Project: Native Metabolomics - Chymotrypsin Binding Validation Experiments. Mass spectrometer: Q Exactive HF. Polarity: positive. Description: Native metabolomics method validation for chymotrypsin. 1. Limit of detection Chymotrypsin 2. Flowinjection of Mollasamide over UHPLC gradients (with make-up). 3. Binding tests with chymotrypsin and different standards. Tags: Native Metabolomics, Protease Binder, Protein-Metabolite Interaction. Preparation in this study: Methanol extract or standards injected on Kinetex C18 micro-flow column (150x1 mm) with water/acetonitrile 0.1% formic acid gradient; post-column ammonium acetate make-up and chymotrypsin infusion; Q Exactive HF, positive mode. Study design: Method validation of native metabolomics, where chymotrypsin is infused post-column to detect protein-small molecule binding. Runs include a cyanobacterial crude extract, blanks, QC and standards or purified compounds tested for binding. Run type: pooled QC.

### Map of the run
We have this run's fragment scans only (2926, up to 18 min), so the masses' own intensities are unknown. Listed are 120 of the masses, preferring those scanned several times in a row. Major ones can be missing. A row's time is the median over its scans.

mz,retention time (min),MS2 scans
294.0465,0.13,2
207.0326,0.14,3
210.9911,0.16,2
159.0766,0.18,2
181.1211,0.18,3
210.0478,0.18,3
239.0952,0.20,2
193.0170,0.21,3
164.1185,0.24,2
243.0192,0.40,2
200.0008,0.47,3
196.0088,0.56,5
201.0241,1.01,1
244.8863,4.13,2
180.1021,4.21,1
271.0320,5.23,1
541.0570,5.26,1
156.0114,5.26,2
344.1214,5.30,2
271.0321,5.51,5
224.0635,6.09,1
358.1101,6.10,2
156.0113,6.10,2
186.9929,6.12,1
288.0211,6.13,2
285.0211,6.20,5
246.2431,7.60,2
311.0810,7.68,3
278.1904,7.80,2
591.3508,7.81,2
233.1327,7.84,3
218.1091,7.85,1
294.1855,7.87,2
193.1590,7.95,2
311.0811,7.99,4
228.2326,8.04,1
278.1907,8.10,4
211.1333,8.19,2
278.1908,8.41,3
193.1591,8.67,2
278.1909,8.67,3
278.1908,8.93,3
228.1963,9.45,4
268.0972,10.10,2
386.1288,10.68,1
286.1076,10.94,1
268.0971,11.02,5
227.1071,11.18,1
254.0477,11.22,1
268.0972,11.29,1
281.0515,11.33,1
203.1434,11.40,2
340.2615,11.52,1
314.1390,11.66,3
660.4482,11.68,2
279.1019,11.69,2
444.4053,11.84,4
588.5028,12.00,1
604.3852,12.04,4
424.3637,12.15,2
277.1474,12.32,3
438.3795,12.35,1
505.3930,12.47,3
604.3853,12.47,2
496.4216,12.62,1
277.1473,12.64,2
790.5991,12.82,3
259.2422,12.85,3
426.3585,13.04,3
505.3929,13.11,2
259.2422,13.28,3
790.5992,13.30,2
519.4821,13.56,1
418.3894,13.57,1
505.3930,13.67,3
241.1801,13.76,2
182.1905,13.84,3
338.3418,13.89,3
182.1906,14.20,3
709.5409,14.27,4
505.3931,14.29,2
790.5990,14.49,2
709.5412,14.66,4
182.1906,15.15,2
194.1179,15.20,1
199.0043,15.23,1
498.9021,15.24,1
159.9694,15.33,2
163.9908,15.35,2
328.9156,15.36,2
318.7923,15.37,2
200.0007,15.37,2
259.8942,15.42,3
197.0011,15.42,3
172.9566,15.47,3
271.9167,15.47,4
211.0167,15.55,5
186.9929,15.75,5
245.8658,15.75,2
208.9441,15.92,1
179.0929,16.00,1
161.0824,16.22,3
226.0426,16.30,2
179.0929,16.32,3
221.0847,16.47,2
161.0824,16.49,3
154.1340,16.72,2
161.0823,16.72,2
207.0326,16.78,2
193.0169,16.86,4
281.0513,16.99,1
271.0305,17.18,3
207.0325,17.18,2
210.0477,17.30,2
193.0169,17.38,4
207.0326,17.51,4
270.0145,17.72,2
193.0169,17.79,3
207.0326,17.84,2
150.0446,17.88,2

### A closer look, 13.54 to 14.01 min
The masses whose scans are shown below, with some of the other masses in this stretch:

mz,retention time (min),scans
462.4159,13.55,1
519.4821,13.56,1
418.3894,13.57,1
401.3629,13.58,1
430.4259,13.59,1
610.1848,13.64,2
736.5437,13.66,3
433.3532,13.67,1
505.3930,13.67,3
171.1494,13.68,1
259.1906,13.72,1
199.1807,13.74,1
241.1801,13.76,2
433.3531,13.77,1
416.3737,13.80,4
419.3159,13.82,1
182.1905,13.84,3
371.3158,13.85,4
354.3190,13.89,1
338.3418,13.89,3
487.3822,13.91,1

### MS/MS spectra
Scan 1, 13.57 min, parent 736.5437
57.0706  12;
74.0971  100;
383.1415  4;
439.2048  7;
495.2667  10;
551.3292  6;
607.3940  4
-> Low-mass fragments fit 74.0971 C4H12N+, 57.0706 C4H9+.

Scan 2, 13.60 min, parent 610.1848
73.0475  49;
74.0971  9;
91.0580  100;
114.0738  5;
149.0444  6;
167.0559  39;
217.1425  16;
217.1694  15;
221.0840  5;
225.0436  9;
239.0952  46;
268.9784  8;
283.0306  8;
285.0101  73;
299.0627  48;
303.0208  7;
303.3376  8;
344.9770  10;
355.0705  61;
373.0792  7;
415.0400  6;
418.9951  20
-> Likely siloxane background ion.

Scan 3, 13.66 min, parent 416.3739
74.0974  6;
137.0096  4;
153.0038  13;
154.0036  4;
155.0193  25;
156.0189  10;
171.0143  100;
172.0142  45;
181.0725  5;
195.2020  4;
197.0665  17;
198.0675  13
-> Best ion formula, uncertain: C24H50NO4+. Much of the strong signal is not assigned to this ion.

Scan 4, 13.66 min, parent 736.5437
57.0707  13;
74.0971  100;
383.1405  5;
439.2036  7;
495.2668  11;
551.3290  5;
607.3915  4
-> Low-mass fragments fit 74.0971 C4H12N+, 57.0707 C4H9+.

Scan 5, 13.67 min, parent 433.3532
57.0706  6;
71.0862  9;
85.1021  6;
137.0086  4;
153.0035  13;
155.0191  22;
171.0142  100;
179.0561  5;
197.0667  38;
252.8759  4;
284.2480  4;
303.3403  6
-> Low-mass fragments fit 71.0862 C5H11+, 57.0706 C4H9+.

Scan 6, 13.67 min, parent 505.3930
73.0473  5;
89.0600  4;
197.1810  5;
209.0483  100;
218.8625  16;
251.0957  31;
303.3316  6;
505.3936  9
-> Formula candidates: C28H57O5S+ 0.27.

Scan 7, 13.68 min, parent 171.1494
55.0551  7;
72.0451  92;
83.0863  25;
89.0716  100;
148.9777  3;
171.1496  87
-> C9H19N2O+; most likely C9H18N2O as [M+H]+. No structure assigned.
Possible structures for C9H18N2O [M+H]+ (probability): 3-Cyclohexyl-1,1-dimethylurea, CN(C)C(=O)NC1CCCCC1 24%; something else 76%
Peak formulas, by exact mass: 171.1496: precursor; 89.0716: C3H9N2O+; 83.0863: C6H11+; 72.0451: C3H6NO+; 55.0551: C4H7+

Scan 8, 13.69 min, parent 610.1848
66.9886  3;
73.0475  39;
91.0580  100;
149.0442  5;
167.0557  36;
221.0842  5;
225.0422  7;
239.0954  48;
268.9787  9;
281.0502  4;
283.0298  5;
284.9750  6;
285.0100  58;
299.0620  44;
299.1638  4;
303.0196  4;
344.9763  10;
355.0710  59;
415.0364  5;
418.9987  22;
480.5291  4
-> Likely siloxane background ion.

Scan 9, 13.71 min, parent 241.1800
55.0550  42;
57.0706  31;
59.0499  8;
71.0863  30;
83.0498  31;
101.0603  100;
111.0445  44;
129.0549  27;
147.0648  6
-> Ion formula C14H25O3+; adduct and structure open.
Peak formulas, by exact mass: 129.0549: C6H9O3+; 111.0445: C6H7O2+; 101.0603: C5H9O2+; 83.0498: C5H7O+; 71.0863: C5H11+; 59.0499: C3H7O+; 57.0706: C4H9+; 55.0550: C4H7+

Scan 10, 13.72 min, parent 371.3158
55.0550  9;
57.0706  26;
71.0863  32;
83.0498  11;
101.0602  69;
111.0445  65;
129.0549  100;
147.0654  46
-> [M+H]+, C22H42O4, CCCCC(CC)COC(=O)CCCCC(=O)OCC(CC)CCCC, Di(2-ethylhexyl) adipate [level 2]. Class: Fatty Acyls.
Peak formulas, by exact mass: 147.0654: C6H11O4+; 129.0549: C6H9O3+; 111.0445: C6H7O2+; 101.0602: C5H9O2+; 83.0498: C5H7O+; 71.0863: C5H11+; 57.0706: C4H9+ from *CCCC; 55.0550: C4H7+

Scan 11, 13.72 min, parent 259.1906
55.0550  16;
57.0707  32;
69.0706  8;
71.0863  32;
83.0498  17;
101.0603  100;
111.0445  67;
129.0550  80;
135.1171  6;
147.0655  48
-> [M+H]+ of C14H26O4; probably Mono(2-ethylhexyl) adipate, CCCCC(CC)COC(=O)CCCCC(=O)O or a near isomer. Class: Fatty Acyls.
Possible structures for C14H26O4 [M+H]+ (probability): Mono(2-ethylhexyl) adipate, CCCCC(CC)COC(=O)CCCCC(=O)O 40%; Diisobutyl adipate, CC(C)COC(=O)CCCCC(=O)OCC(C)C 4%; something else 56%
Peak formulas, by exact mass: 147.0655: C6H11O4+; 135.1171: C10H15+; 129.0550: C6H9O3+; 111.0445: C6H7O2+; 101.0603: C5H9O2+; 83.0498: C5H7O+; 71.0863: C5H11+; 69.0706: C5H9+; 57.0707: C4H9+; 55.0550: C4H7+

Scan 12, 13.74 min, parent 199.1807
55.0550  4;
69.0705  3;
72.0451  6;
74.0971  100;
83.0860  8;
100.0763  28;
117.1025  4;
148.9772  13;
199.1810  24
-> C11H23N2O+; most likely C11H22N2O as [M+H]+. No structure assigned. Class: Organic carbonic acids and derivatives.
Possible structures for C11H22N2O [M+H]+ (probability): 3-cyclohexyl-1,1-diethylurea, CCN(CC)C(=O)NC1CCCCC1 20%; something else 80%
Peak formulas, by exact mass: 199.1810: precursor; 100.0763: C5H10NO+; 83.0860: C6H11+; 74.0971: C4H12N+; 72.0451: C3H6NO+; 55.0550: C4H7+

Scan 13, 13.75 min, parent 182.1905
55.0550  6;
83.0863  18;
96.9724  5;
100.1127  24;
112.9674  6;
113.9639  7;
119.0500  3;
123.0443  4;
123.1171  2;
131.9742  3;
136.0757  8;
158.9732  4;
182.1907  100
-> Best ion formula, uncertain: C12H24N+. This spectrum alone may not be enough to confirm it.
Peak formulas, by exact mass: 182.1907: precursor; 123.1171: C9H15+; 100.1127: C6H14N+; 83.0863: C6H11+; 55.0550: C4H7+

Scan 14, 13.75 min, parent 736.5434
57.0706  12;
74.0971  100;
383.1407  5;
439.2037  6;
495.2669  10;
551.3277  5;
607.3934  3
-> Low-mass fragments fit 74.0971 C4H12N+, 57.0706 C4H9+.

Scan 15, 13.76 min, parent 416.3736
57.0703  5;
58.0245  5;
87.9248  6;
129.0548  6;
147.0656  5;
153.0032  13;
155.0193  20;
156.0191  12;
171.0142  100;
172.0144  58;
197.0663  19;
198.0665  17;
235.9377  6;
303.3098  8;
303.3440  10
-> Best ion formula, uncertain: C24H50NO4+. Much of the strong signal is not assigned to this ion.

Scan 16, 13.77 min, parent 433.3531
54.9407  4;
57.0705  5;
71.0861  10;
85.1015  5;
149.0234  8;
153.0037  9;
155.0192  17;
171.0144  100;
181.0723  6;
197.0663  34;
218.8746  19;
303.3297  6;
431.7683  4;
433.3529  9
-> Low-mass fragments fit 85.1015 C6H13+, 71.0861 C5H11+, 57.0705 C4H9+.

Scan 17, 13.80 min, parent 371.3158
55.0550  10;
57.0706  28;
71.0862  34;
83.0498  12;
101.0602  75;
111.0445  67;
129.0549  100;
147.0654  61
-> Putatively Di(2-ethylhexyl) adipate (C22H42O4, [M+H]+): CCCCC(CC)COC(=O)CCCCC(=O)OCC(CC)CCCC No standard was run, so an isomer is possible.
Peak formulas, by exact mass: 147.0654: C6H11O4+; 129.0549: C6H9O3+; 111.0445: C6H7O2+; 101.0602: C5H9O2+; 83.0498: C5H7O+; 71.0862: C5H11+; 57.0706: C4H9+ from *CCCC; 55.0550: C4H7+

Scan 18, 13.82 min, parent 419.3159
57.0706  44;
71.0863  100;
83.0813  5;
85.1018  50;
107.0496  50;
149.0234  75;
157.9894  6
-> C26H43O4+; most likely C26H42O4 as [M+H]+. No structure assigned.
Peak formulas, by exact mass: 149.0234: C8H5O3+; 107.0496: C7H7O+; 85.1018: C6H13+; 71.0863: C5H11+; 57.0706: C4H9+

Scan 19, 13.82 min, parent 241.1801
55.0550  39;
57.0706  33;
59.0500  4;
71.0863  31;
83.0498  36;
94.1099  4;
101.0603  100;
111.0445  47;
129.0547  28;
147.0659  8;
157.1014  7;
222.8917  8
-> Comes out with scan 11, and together they fit one molecule, C14H26O4, as [M+H]+ there and [M+H-H2O]+ here. The ion is then C14H25O3+.
Peak formulas, by exact mass: 157.1014: C12H13+; 129.0547: C6H9O3+; 111.0445: C6H7O2+; 101.0603: C5H9O2+; 83.0498: C5H7O+; 71.0863: C5H11+; 57.0706: C4H9+; 55.0550: C4H7+

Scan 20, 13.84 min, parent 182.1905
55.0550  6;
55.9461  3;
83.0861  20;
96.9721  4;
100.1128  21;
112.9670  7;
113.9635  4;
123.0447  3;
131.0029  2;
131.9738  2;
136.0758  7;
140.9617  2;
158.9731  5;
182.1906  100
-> Best ion formula, uncertain: C12H24N+. This spectrum alone may not be enough to confirm it.
Peak formulas, by exact mass: 182.1906: precursor; 100.1128: C6H14N+; 83.0861: C6H11+; 55.0550: C4H7+

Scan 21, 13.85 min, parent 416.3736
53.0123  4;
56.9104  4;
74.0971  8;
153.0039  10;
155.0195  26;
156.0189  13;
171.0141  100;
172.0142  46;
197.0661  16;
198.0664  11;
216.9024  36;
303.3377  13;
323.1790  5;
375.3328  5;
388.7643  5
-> Best ion formula, uncertain: C24H50NO4+. Much of the strong signal is not assigned to this ion.

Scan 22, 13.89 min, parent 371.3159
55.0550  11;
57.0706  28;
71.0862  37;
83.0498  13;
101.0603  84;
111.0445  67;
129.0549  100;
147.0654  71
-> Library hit: Di(2-ethylhexyl) adipate; C22H42O4; [M+H]+; C(CC)CC(CC)COC(=O)CCCCC(=O)OCC(CC)CCCC. Belongs to Lipids and lipid-like molecules > Fatty Acyls.
Peak formulas, by exact mass: 147.0654: C6H11O4+; 129.0549: C6H9O3+; 111.0445: C6H7O2+; 101.0603: C5H9O2+; 83.0498: C5H7O+; 71.0862: C5H11+; 57.0706: C4H9+ from *CCCC; 55.0550: C4H7+

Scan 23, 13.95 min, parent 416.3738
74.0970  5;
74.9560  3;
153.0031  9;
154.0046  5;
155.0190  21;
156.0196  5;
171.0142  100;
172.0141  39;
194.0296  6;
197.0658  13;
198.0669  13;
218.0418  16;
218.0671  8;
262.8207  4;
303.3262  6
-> Best ion formula, uncertain: C24H50NO4+. Much of the strong signal is not assigned to this ion.

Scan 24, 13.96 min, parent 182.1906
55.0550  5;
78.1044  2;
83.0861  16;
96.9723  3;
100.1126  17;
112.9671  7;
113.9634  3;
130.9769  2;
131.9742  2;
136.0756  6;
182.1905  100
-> Best ion formula, uncertain: C12H24N+. This spectrum alone may not be enough to confirm it.
Peak formulas, by exact mass: 182.1905: precursor; 100.1126: C6H14N+; 83.0861: C6H11+; 55.0550: C4H7+

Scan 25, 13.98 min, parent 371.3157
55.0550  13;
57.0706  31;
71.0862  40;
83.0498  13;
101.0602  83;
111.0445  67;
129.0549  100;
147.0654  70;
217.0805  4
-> Level 2: Di(2-ethylhexyl) adipate | C22H42O4 | [M+H]+ | CCCCC(CC)COC(=O)CCCCC(=O)OCC(CC)CCCC No standard was run, so an isomer is possible. (Lipids and lipid-like molecules / Fatty Acyls).
Peak formulas, by exact mass: 147.0654: C6H11O4+; 129.0549: C6H9O3+; 111.0445: C6H7O2+; 101.0602: C5H9O2+; 83.0498: C5H7O+; 71.0862: C5H11+; 57.0706: C4H9+ from *CCCC; 55.0550: C4H7+

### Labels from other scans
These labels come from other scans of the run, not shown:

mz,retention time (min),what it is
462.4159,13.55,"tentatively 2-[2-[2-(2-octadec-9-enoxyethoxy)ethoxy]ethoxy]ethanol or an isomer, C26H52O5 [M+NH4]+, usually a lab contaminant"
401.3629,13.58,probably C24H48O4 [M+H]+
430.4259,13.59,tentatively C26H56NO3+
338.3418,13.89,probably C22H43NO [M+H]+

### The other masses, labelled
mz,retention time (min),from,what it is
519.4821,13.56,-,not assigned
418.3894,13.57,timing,probably [M+NH4]+ of the molecule that gives 401.3629 (C24H48O4)
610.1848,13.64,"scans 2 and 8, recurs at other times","probably a siloxane background ion (perhaps background, or a peak's tail)"
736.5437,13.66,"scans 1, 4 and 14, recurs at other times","not assigned (perhaps background, or a peak's tail)"
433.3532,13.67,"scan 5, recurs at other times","not assigned (perhaps background, or a peak's tail)"
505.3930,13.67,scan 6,not assigned
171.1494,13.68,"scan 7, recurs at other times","probably C9H18N2O [M+H]+ (perhaps background, or a peak's tail)"
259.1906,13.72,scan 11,"likely Mono(2-ethylhexyl) adipate or an isomer, C14H26O4 [M+H]+, usually a lab contaminant"
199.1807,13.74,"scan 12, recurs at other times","probably C11H22N2O [M+H]+ (perhaps background, or a peak's tail)"
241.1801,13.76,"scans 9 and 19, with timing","probably [M+H-H2O]+ of the molecule that gives 259.1906 (likely Mono(2-ethylhexyl) adipate or an isomer), usually a lab contaminant"
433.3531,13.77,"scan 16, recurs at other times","not assigned (perhaps background, or a peak's tail)"
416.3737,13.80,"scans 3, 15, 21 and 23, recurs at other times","tentatively C24H50NO4+ (the spectrum may be mixed) (perhaps background, or a peak's tail)"
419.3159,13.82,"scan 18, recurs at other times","probably C26H42O4 [M+H]+ (perhaps background, or a peak's tail)"
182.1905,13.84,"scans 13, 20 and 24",tentatively C12H24N+
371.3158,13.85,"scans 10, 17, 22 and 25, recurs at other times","putatively Di(2-ethylhexyl) adipate, C22H42O4 [M+H]+, usually a lab contaminant (perhaps background, or a peak's tail)"
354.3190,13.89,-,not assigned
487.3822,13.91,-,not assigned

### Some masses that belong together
- At 13.58 min, 2 masses probably come from one molecule, C24H48O4: 401.3629 [M+H]+ and 418.3894 [M+NH4]+.
- At 13.72 min, 2 masses probably come from one molecule, likely Mono(2-ethylhexyl) adipate or an isomer (C14H26O4), usually a lab contaminant: 259.1906 [M+H]+ and 241.1801 [M+H-H2O]+.